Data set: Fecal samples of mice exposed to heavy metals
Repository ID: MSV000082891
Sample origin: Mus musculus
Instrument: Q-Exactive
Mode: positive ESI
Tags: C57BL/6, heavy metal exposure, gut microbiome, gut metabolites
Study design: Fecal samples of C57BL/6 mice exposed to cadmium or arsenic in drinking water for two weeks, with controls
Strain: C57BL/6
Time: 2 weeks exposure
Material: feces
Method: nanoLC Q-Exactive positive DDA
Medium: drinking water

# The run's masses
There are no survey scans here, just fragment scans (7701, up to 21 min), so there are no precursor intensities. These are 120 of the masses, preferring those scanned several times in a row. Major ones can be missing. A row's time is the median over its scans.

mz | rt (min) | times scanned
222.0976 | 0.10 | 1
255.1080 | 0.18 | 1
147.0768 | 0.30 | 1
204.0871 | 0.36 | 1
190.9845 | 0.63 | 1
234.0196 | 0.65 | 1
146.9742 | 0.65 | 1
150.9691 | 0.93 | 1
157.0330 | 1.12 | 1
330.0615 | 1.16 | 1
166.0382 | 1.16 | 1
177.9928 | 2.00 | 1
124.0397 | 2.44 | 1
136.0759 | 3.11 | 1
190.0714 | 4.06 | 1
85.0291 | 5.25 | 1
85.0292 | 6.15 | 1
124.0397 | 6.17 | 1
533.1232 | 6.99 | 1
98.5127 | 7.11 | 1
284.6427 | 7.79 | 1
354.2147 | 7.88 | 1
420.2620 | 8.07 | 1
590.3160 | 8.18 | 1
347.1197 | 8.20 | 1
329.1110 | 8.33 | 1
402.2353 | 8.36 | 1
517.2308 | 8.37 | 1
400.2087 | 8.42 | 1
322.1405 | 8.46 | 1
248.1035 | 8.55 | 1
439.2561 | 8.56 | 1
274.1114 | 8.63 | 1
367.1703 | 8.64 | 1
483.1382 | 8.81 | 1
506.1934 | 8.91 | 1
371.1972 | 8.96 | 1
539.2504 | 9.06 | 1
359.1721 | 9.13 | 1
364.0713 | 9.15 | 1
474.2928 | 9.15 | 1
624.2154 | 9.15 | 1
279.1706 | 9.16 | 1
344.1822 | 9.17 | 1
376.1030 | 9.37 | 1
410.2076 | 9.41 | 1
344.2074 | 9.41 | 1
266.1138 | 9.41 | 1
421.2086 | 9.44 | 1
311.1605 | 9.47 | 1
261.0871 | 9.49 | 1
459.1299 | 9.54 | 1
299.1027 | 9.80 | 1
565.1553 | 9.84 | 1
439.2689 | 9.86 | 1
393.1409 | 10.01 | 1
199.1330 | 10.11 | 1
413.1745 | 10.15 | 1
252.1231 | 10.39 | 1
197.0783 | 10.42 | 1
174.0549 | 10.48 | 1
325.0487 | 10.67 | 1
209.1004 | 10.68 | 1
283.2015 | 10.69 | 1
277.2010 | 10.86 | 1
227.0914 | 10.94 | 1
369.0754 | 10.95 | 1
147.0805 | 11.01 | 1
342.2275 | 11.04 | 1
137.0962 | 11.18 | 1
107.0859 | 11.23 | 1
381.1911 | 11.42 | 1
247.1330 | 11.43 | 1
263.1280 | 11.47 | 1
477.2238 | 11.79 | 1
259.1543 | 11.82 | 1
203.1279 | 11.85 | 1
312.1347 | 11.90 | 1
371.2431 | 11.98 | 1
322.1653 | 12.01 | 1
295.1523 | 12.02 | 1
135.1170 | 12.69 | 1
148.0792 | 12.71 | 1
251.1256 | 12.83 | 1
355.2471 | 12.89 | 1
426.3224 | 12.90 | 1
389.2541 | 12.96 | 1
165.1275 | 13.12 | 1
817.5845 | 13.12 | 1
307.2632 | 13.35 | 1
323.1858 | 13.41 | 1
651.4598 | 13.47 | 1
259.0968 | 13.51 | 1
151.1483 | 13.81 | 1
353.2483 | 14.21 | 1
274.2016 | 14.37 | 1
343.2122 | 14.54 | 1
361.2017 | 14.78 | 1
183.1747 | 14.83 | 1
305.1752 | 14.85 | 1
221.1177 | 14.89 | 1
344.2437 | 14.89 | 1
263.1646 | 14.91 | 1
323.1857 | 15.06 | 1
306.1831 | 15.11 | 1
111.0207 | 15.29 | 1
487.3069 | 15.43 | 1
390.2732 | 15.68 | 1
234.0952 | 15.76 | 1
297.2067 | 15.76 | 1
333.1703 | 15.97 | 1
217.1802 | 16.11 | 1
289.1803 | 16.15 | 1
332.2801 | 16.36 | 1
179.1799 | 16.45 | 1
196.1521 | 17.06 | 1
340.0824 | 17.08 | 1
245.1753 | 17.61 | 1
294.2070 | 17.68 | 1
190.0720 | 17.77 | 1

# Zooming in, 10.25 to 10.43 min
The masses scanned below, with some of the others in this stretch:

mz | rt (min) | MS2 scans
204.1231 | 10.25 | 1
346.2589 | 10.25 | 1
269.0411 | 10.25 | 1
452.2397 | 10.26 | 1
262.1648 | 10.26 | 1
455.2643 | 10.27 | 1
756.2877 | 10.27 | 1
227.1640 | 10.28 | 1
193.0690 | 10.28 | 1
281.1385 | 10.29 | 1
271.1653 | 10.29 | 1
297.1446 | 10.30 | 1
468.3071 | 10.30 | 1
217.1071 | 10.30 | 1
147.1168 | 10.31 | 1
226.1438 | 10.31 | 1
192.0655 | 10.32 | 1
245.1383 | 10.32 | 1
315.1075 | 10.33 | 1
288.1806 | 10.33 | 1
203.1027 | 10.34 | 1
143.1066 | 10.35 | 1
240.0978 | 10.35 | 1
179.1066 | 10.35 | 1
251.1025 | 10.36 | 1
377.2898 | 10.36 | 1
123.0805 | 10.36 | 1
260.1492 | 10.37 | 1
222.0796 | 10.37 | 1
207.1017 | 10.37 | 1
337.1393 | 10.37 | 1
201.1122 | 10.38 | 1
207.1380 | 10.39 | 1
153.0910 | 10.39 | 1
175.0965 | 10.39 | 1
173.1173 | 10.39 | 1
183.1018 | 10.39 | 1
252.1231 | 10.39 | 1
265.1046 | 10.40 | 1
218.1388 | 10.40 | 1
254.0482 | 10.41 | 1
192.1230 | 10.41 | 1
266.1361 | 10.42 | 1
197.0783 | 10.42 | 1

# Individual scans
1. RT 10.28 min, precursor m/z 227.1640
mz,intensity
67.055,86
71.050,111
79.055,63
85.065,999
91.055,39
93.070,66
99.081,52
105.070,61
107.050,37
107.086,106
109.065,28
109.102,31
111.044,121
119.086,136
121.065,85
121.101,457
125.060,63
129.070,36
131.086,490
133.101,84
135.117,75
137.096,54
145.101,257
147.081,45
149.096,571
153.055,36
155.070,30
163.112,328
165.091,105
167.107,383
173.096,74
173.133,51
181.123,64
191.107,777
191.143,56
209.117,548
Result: Likely formula C13H22O3 ([M+H]+, ion C13H23O3+).
Fragment ions: 67.055 = C5H7+ | 71.050 = C4H7O+ | 79.055 = C6H7+ | 85.065 = C5H9O+ | 93.070 = C7H9+ | 99.081 = C6H11O+ | 105.070 = C8H9+ | 107.086 = C8H11+ | 111.044 = C6H7O2+ | 119.086 = C9H11+ | 121.065 = C8H9O+ | 121.101 = C9H13+ | 125.060 = C7H9O2+ | 131.086 = C10H11+ | 133.101 = C10H13+ | 135.117 = C10H15+ (loss of C3H8O3) | 137.096 = C9H13O+ (loss of C4H10O2) | 145.101 = C11H13+ | 147.081 = C10H11O+ | 149.096 = C10H13O+ | 163.112 = C11H15O+ | 165.091 = C10H13O2+ | 167.107 = C10H15O2+ (loss of C3H8O) | 173.133 = C13H17+ (loss of 3 H2O) | 181.123 = C11H17O2+ (loss of C2H6O)

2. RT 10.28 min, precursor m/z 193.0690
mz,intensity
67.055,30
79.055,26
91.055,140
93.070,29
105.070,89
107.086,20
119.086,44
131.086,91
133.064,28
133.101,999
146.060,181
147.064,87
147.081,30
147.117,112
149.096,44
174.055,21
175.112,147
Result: The ion is C10H10NO3+. The selected precursor is its M+1 isotope peak.

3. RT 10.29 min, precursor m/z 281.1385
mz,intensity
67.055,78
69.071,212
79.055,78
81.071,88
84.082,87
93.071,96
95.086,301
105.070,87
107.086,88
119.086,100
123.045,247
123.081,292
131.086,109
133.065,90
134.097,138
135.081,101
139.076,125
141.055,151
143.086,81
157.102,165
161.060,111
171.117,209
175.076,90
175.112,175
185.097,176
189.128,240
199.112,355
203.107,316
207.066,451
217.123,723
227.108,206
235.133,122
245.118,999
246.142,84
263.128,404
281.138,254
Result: The ion is C15H21O5+.
Fragment ions: 67.055 = C5H7+ | 69.071 = C5H9+ | 79.055 = C6H7+ | 81.071 = C6H9+ | 93.071 = C7H9+ | 95.086 = C7H11+ | 105.070 = C8H9+ | 107.086 = C8H11+ | 119.086 = C9H11+ | 123.045 = C7H7O2+ | 123.081 = C8H11O+ | 131.086 = C10H11+ | 133.065 = C9H9O+ | 135.081 = C9H11O+ | 139.076 = C8H11O2+ | 141.055 = C7H9O3+ | 143.086 = C11H11+ | 157.102 = C12H13+ | 161.060 = C10H9O2+ | 171.117 = C13H15+ | 175.076 = C11H11O2+ | 175.112 = C12H15O+ | 185.097 = C13H13O+ | 189.128 = C13H17O+ (loss of C2H4O4) | 199.112 = C14H15O+ | 203.107 = C13H15O2+ (loss of C2H6O3) | 207.066 = C11H11O4+ (loss of C4H10O) | 217.123 = C14H17O2+ (loss of CH2O2 + H2O) | 227.108 = C15H15O2+ (loss of 3 H2O) | 245.118 = C15H17O3+ (loss of 2 H2O) | 263.128 = C15H19O4+ (loss of H2O) | 281.138 = C15H21O5+ (precursor)

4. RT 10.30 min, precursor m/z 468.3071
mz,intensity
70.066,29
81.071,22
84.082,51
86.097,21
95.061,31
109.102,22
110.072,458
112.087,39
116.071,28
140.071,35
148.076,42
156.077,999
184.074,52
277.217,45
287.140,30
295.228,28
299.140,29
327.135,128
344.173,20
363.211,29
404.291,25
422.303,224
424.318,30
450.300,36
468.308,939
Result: Likely formula C24H41N3O6 ([M+H]+, ion C24H42N3O6+).
Fragment ions: 84.082 = C5H10N+ | 110.072 = C5H8N3+ | 148.076 = C9H10NO+ | 156.077 = C6H10N3O2+ | 277.217 = C18H29O2+ | 422.303 = C23H40N3O4+ (loss of CH2O2) | 468.308 = C24H42N3O6+ (precursor)

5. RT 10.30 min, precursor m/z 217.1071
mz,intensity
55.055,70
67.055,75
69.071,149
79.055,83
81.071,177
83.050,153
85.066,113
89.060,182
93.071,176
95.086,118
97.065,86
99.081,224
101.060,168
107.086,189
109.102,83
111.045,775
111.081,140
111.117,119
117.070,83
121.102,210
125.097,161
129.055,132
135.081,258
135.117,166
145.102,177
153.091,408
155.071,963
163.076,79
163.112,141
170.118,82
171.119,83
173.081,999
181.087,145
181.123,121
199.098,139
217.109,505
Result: Losses from the precursor: H2O to 199.098, 2 H2O to 181.087, CH2O2 + H2O to 153.091, C5H8O4 to 85.066. Candidate ion formulas, none certain: C10H17O5+ 0.84. Assuming C10H17O5+: assigned product ions: 199.098 C10H15O4+, 181.087 C10H13O3+, 173.081 C8H13O4+, 163.076 C10H11O2+, 155.071 C8H11O3+, 153.091 C9H13O2+, 135.081 C9H11O+, 129.055 C6H9O3+, 125.097 C8H13O+, 121.102 C9H13+, 117.070 C9H9+, 111.117 C8H15+, 111.081 C7H11O+, 111.045 C6H7O2+, 109.102 C8H13+, 107.086 C8H11+, 101.060 C5H9O2+, 99.081 C6H11O+, 97.065 C6H9O+, 95.086 C7H11+, 93.071 C7H9+, 89.060 C4H9O2+, 85.066 C5H9O+, 83.050 C5H7O+, 81.071 C6H9+, 79.055 C6H7+, 69.071 C5H9+, 67.055 C5H7+, 55.055 C4H7+.

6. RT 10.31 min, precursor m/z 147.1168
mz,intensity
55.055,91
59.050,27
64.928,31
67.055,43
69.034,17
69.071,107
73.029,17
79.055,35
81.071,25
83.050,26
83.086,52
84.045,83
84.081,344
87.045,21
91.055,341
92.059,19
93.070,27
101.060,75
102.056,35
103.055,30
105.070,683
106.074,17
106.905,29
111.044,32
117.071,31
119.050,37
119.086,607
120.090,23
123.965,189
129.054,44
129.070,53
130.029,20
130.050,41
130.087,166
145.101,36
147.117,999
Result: Losses from the precursor: C2H4 to 119.086, C3H6 to 105.070, C4H8 to 91.055, C6H6 to 69.071. By mass alone: 145.101 C11H13+, 119.086 C9H11+, 105.070 C8H9+, 91.055 C7H7+, 83.086 C6H11+, 79.055 C6H7+, 69.071 C5H9+, 67.055 C5H7+, 55.055 C4H7+.

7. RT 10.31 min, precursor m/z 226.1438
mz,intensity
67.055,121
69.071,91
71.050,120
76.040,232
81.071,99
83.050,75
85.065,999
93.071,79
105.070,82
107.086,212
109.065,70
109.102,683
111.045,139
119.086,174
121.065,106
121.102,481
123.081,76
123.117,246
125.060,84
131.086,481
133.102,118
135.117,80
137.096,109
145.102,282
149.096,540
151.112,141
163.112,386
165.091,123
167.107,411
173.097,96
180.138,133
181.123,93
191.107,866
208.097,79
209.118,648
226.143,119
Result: The ion is C12H20NO3+.
Fragment ions: 67.055 = C5H7+ | 69.071 = C5H9+ | 71.050 = C4H7O+ | 76.040 = C2H6NO2+ | 81.071 = C6H9+ | 83.050 = C5H7O+ | 85.065 = C5H9O+ | 93.071 = C7H9+ | 105.070 = C8H9+ | 107.086 = C8H11+ | 109.065 = C7H9O+ | 109.102 = C8H13+ | 111.045 = C6H7O2+ | 119.086 = C9H11+ | 121.065 = C8H9O+ | 121.102 = C9H13+ | 123.081 = C8H11O+ | 123.117 = C9H15+ | 125.060 = C7H9O2+ | 131.086 = C10H11+ | 133.102 = C10H13+ (loss of C2H7NO3) | 135.117 = C10H15+ (loss of C2H5NO3) | 137.096 = C9H13O+ (loss of C3H7NO2) | 145.102 = C11H13+ | 149.096 = C10H13O+ (loss of C2H7NO2) | 151.112 = C10H15O+ (loss of C2H5NO2) | 163.112 = C11H15O+ (loss of CH5NO2) | 165.091 = C10H13O2+ (loss of C2H7NO) | 167.107 = C10H15O2+ (loss of C2H5NO) | 173.097 = C12H13O+ (loss of 2 H2O + NH3) | 180.138 = C11H18NO+ (loss of CH2O2) | 181.123 = C11H17O2+ (loss of CH3NO) | 191.107 = C12H15O2+ (loss of H2O + NH3) | 209.118 = C12H17O3+ (loss of NH3) | 226.143 = C12H20NO3+ (precursor)

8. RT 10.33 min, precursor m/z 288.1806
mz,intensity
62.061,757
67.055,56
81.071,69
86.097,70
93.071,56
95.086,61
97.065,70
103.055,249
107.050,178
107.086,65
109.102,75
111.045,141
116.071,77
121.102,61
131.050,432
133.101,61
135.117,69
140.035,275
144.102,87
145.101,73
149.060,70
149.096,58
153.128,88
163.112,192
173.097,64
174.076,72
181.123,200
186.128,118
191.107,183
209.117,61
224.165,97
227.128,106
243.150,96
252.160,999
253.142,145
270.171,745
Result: Likely formula C14H25NO5 ([M+H]+, ion C14H26NO5+).
Candidates for C14H25NO5 [M+H]+, with the chance of each: O=C(O)CCCCCCCC(=O)CCC(=O)NCCO, p=16% | something else, p=84%
Fragment ions: 62.061 = C2H8NO+ | 67.055 = C5H7+ | 81.071 = C6H9+ | 86.097 = C5H12N+ | 93.071 = C7H9+ | 95.086 = C7H11+ | 97.065 = C6H9O+ | 103.055 = C8H7+ | 107.050 = C7H7O+ | 107.086 = C8H11+ | 109.102 = C8H13+ | 111.045 = C6H7O2+ | 116.071 = C5H10NO2+ | 121.102 = C9H13+ | 131.050 = C9H7O+ | 133.101 = C10H13+ | 135.117 = C10H15+ | 140.035 = C6H6NO3+ | 144.102 = C7H14NO2+ | 145.101 = C11H13+ | 149.060 = C9H9O2+ | 149.096 = C10H13O+ | 153.128 = C10H17O+ | 163.112 = C11H15O+ | 173.097 = C12H13O+ | 174.076 = C7H12NO4+ | 181.123 = C11H17O2+ | 186.128 = C13H16N+ | 191.107 = C12H15O2+ | 209.117 = C12H17O3+ | 224.165 = C13H22NO2+ (loss of CH2O2 + H2O) | 227.128 = C12H19O4+ (loss of C2H7NO) | 252.160 = C14H22NO3+ (loss of 2 H2O) | 270.171 = C14H24NO4+ (loss of H2O)

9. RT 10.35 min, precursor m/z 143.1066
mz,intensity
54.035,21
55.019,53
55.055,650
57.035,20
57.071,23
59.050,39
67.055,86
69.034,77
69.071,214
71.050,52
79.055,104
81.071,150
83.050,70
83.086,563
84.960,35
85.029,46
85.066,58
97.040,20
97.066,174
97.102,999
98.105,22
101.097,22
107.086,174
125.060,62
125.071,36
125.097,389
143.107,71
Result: Likely formula C8H14O2 ([M+H]+, ion C8H15O2+).
Fragment ions: 55.019 = C3H3O+ (loss of C5H12O) | 55.055 = C4H7+ (loss of C4H8O2) | 67.055 = C5H7+ (loss of C3H8O2) | 69.034 = C4H5O+ (loss of C4H10O) | 69.071 = C5H9+ (loss of C3H6O2) | 71.050 = C4H7O+ (loss of C4H8O) | 79.055 = C6H7+ | 81.071 = C6H9+ (loss of C2H6O2) | 83.050 = C5H7O+ (loss of C3H8O) | 83.086 = C6H11+ (loss of C2H4O2) | 85.029 = C4H5O2+ (loss of C4H10) | 85.066 = C5H9O+ (loss of C3H6O) | 97.066 = C6H9O+ (loss of C2H6O) | 97.102 = C7H13+ (loss of CH2O2) | 107.086 = C8H11+ (loss of 2 H2O) | 125.097 = C8H13O+ (loss of H2O) | 143.107 = C8H15O2+ (precursor)

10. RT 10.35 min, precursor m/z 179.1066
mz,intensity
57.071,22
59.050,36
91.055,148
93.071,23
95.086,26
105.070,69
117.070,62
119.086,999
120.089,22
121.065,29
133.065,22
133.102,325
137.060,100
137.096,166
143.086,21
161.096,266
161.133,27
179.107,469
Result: The ion is C11H15O2+.
Fragment ions: 91.055 = C7H7+ (loss of C4H8O2) | 105.070 = C8H9+ (loss of C3H6O2) | 117.070 = C9H9+ (loss of C2H6O2) | 119.086 = C9H11+ (loss of C2H4O2) | 133.102 = C10H13+ (loss of CH2O2) | 137.060 = C8H9O2+ (loss of C3H6) | 137.096 = C9H13O+ (loss of C2H2O) | 161.096 = C11H13O+ (loss of H2O) | 179.107 = C11H15O2+ (precursor)

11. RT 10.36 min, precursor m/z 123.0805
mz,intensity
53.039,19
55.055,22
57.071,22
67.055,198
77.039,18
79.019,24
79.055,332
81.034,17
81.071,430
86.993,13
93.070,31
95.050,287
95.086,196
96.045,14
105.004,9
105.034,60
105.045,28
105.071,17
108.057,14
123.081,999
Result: The ion is C8H11O+.
Fragment ions: 53.039 = C4H5+ (loss of C4H6O) | 55.055 = C4H7+ (loss of C4H4O) | 57.071 = C4H9+ (loss of C4H2O) | 67.055 = C5H7+ (loss of C3H4O) | 77.039 = C6H5+ (loss of C2H6O) | 79.019 = C5H3O+ (loss of C3H8) | 79.055 = C6H7+ (loss of C2H4O) | 81.071 = C6H9+ (loss of C2H2O) | 93.070 = C7H9+ (loss of CH2O) | 95.050 = C6H7O+ (loss of C2H4) | 95.086 = C7H11+ (loss of CO) | 105.071 = C8H9+ (loss of H2O) | 123.081 = C8H11O+ (precursor)

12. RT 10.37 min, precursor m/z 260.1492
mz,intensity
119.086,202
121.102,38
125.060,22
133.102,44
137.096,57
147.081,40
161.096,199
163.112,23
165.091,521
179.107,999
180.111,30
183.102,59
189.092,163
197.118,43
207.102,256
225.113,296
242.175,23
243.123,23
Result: The ion is C12H22NO5+.
Fragment ions: 119.086 = C9H11+ | 133.102 = C10H13+ | 137.096 = C9H13O+ | 147.081 = C10H11O+ | 161.096 = C11H13O+ | 165.091 = C10H13O2+ | 179.107 = C11H15O2+ | 183.102 = C10H15O3+ (loss of C2H7NO2) | 189.092 = C12H13O2+ | 197.118 = C11H17O3+ (loss of CH5NO2) | 207.102 = C12H15O3+ (loss of 2 H2O + NH3) | 225.113 = C12H17O4+ (loss of H2O + NH3)

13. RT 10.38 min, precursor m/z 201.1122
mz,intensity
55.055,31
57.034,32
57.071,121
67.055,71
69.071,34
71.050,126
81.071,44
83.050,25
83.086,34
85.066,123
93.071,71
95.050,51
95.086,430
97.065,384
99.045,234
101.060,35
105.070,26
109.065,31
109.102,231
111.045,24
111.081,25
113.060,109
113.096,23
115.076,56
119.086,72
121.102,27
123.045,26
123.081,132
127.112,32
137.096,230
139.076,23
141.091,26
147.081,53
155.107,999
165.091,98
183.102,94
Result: Level 3: related to the [M+H-H2O]+ ion of Sebacic acid, O=C(O)CCCCCCCCC(=O)O, with +O (+15.9949 Da). That gives C10H17O4+. The formula is firmer than the structure.
Fragment ions: 67.055 = C5H7+ | 69.071 = C5H9+ | 81.071 = C6H9+ | 83.050 = C5H7O+ | 85.066 = C5H9O+ | 93.071 = C7H9+ | 95.050 = C6H7O+ | 95.086 = C7H11+ | 97.065 = C6H9O+ | 99.045 = C5H7O2+ | 101.060 = C5H9O2+ | 109.065 = C7H9O+ (loss of C3H8O3) | 111.081 = C7H11O+ (loss of C3H6O3) | 113.060 = C6H9O2+ (loss of C4H8O2) | 113.096 = C7H13O+ (loss of C3H4O3) | 115.076 = C6H11O2+ (loss of C4H6O2) | 119.086 = C9H11+ | 121.102 = C9H13+ (loss of CH4O4) | 123.081 = C8H11O+ (loss of C2H6O3) | 127.112 = C8H15O+ (loss of C2H2O3) | 137.096 = C9H13O+ (loss of CH2O2 + H2O) | 139.076 = C8H11O2+ (loss of C2H6O2) | 147.081 = C10H11O+ (loss of 3 H2O) | 155.107 = C9H15O2+ (loss of CH2O2) | 165.091 = C10H13O2+ (loss of 2 H2O) | 183.102 = C10H15O3+ (loss of H2O)

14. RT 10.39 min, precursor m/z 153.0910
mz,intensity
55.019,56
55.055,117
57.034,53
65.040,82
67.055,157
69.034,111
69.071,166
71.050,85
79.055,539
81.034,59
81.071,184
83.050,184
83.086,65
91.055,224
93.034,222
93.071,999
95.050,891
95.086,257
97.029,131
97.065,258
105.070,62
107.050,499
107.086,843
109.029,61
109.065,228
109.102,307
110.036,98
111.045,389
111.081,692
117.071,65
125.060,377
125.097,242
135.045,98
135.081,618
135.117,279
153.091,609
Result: The ion is C9H13O2+.
Fragment ions: 55.019 = C3H3O+ (loss of C6H10O) | 55.055 = C4H7+ (loss of C5H6O2) | 57.034 = C3H5O+ (loss of C6H8O) | 65.040 = C5H5+ (loss of C4H8O2) | 67.055 = C5H7+ (loss of C4H6O2) | 69.034 = C4H5O+ (loss of C5H8O) | 69.071 = C5H9+ (loss of C4H4O2) | 71.050 = C4H7O+ (loss of C5H6O) | 79.055 = C6H7+ (loss of C3H6O2) | 81.034 = C5H5O+ (loss of C4H8O) | 81.071 = C6H9+ (loss of C3H4O2) | 83.050 = C5H7O+ (loss of C4H6O) | 83.086 = C6H11+ (loss of C3H2O2) | 91.055 = C7H7+ (loss of C2H6O2) | 93.034 = C6H5O+ (loss of C3H8O) | 93.071 = C7H9+ (loss of C2H4O2) | 95.050 = C6H7O+ (loss of C3H6O) | 95.086 = C7H11+ (loss of C2H2O2) | 97.029 = C5H5O2+ (loss of C4H8) | 97.065 = C6H9O+ (loss of C3H4O) | 105.070 = C8H9+ (loss of CH4O2) | 107.050 = C7H7O+ (loss of C2H6O) | 107.086 = C8H11+ (loss of CH2O2) | 109.029 = C6H5O2+ (loss of C3H8) | 109.065 = C7H9O+ (loss of C2H4O) | 109.102 = C8H13+ (loss of CO2) | 111.045 = C6H7O2+ (loss of C3H6) | 111.081 = C7H11O+ (loss of C2H2O) | 117.071 = C9H9+ (loss of 2 H2O) | 125.060 = C7H9O2+ (loss of C2H4) | 125.097 = C8H13O+ (loss of CO) | 135.081 = C9H11O+ (loss of H2O) | 153.091 = C9H13O2+ (precursor)

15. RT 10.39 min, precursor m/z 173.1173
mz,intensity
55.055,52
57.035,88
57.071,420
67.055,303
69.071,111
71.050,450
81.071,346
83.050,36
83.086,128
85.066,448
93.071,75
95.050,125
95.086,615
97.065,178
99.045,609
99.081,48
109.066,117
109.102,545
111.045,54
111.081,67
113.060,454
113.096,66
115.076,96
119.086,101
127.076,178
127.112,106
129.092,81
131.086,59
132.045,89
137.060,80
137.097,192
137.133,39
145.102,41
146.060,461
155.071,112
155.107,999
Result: Likely formula C9H16O3 ([M+H]+, ion C9H17O3+).
Fragment ions: 55.055 = C4H7+ | 57.035 = C3H5O+ | 57.071 = C4H9+ | 67.055 = C5H7+ | 69.071 = C5H9+ | 71.050 = C4H7O+ | 81.071 = C6H9+ (loss of C3H8O3) | 83.086 = C6H11+ (loss of C3H6O3) | 85.066 = C5H9O+ (loss of C4H8O2) | 93.071 = C7H9+ | 95.050 = C6H7O+ | 95.086 = C7H11+ (loss of C2H6O3) | 97.065 = C6H9O+ (loss of C3H8O2) | 99.045 = C5H7O2+ (loss of C4H10O) | 99.081 = C6H11O+ (loss of C3H6O2) | 109.066 = C7H9O+ | 109.102 = C8H13+ (loss of CH2O2 + H2O) | 111.045 = C6H7O2+ | 111.081 = C7H11O+ (loss of C2H6O2) | 113.060 = C6H9O2+ (loss of C3H8O) | 113.096 = C7H13O+ (loss of C2H4O2) | 115.076 = C6H11O2+ (loss of C3H6O) | 119.086 = C9H11+ (loss of 3 H2O) | 127.076 = C7H11O2+ (loss of C2H6O) | 127.112 = C8H15O+ (loss of CH2O2) | 129.092 = C7H13O2+ (loss of C2H4O) | 137.097 = C9H13O+ (loss of 2 H2O) | 155.107 = C9H15O2+ (loss of H2O)

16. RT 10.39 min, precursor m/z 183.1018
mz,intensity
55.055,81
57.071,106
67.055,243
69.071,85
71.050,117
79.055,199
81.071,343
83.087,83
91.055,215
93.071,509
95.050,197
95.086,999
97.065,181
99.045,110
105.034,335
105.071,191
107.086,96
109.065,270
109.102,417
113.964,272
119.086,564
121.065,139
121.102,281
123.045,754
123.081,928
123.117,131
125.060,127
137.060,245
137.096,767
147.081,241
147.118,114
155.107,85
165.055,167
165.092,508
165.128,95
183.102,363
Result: The ion is C10H15O3+.
Fragment ions: 55.055 = C4H7+ | 57.071 = C4H9+ | 67.055 = C5H7+ | 69.071 = C5H9+ | 71.050 = C4H7O+ | 79.055 = C6H7+ | 81.071 = C6H9+ | 83.087 = C6H11+ | 91.055 = C7H7+ (loss of C3H8O3) | 93.071 = C7H9+ (loss of C3H6O3) | 95.050 = C6H7O+ (loss of C4H8O2) | 95.086 = C7H11+ (loss of C3H4O3) | 97.065 = C6H9O+ (loss of C4H6O2) | 99.045 = C5H7O2+ (loss of C5H8O) | 105.034 = C7H5O+ | 105.071 = C8H9+ (loss of C2H6O3) | 107.086 = C8H11+ (loss of C2H4O3) | 109.065 = C7H9O+ (loss of C3H6O2) | 109.102 = C8H13+ (loss of C2H2O3) | 119.086 = C9H11+ (loss of CH2O2 + H2O) | 121.065 = C8H9O+ (loss of C2H6O2) | 121.102 = C9H13+ (loss of CH2O3) | 123.045 = C7H7O2+ (loss of C3H8O) | 123.081 = C8H11O+ (loss of C2H4O2) | 125.060 = C7H9O2+ (loss of C3H6O) | 137.060 = C8H9O2+ (loss of C2H6O) | 137.096 = C9H13O+ (loss of CH2O2) | 147.081 = C10H11O+ (loss of 2 H2O) | 155.107 = C9H15O2+ (loss of CO) | 165.092 = C10H13O2+ (loss of H2O) | 183.102 = C10H15O3+ (precursor)

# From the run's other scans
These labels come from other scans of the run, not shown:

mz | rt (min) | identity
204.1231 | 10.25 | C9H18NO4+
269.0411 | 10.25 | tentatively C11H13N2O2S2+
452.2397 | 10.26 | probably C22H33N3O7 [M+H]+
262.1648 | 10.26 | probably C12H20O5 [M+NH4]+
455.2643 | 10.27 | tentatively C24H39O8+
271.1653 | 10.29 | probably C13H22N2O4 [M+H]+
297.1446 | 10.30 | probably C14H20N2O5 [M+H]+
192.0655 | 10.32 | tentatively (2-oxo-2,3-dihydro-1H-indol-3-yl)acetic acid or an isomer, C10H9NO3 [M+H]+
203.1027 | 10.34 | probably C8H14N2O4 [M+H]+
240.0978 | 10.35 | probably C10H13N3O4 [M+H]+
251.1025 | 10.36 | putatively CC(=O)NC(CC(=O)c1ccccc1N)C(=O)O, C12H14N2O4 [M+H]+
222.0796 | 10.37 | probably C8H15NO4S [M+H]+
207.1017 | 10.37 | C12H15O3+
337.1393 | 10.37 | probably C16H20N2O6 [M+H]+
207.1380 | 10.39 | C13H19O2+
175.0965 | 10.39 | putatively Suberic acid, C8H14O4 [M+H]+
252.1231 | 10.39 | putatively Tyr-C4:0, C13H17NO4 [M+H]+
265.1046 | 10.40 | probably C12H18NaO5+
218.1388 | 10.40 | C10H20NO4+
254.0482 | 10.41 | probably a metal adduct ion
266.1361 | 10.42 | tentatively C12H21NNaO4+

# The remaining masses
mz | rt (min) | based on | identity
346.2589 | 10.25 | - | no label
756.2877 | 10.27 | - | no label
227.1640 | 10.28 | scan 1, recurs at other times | probably C13H22O3 [M+H]+ (perhaps background, or a peak's tail)
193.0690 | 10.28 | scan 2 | perhaps an isotope peak of C10H10NO3+
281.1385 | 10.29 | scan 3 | C15H21O5+
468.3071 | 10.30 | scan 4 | probably C24H41N3O6 [M+H]+
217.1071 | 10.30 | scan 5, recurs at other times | no label (perhaps background, or a peak's tail)
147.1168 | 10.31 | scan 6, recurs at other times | no label (perhaps background, or a peak's tail)
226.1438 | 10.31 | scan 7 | C12H20NO3+
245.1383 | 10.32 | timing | probably [M+H]+ of the molecule that gives 262.1648 (C12H20O5)
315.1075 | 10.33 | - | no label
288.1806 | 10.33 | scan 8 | probably C14H25NO5 [M+H]+
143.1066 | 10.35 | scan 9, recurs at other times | probably C8H14O2 [M+H]+ (perhaps background, or a peak's tail)
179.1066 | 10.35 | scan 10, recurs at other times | C11H15O2+ (perhaps background, or a peak's tail)
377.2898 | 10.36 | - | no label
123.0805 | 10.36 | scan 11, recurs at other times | C8H11O+ (perhaps background, or a peak's tail)
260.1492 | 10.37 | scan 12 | C12H22NO5+
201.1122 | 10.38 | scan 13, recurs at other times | C10H17O4+ (perhaps background, or a peak's tail)
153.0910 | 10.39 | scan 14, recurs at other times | C9H13O2+ (perhaps background, or a peak's tail)
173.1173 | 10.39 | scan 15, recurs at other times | probably C9H16O3 [M+H]+ (perhaps background, or a peak's tail)
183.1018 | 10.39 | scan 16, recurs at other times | C10H15O3+ (perhaps background, or a peak's tail)
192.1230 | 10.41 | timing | probably [M+NH4]+ of the molecule that gives 175.0965 (putatively Suberic acid)
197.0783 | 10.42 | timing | probably [M+Na]+ of the molecule that gives 175.0965 (putatively Suberic acid)

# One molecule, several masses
- At 10.26 min, 2 masses probably come from one molecule, C12H20O5: 262.1648 [M+NH4]+ and 245.1383 [M+H]+.
- At 10.39 min, 3 masses probably come from one molecule, putatively Suberic acid (C8H14O4): 175.0965 [M+H]+, 197.0783 [M+Na]+ and 192.1230 [M+NH4]+.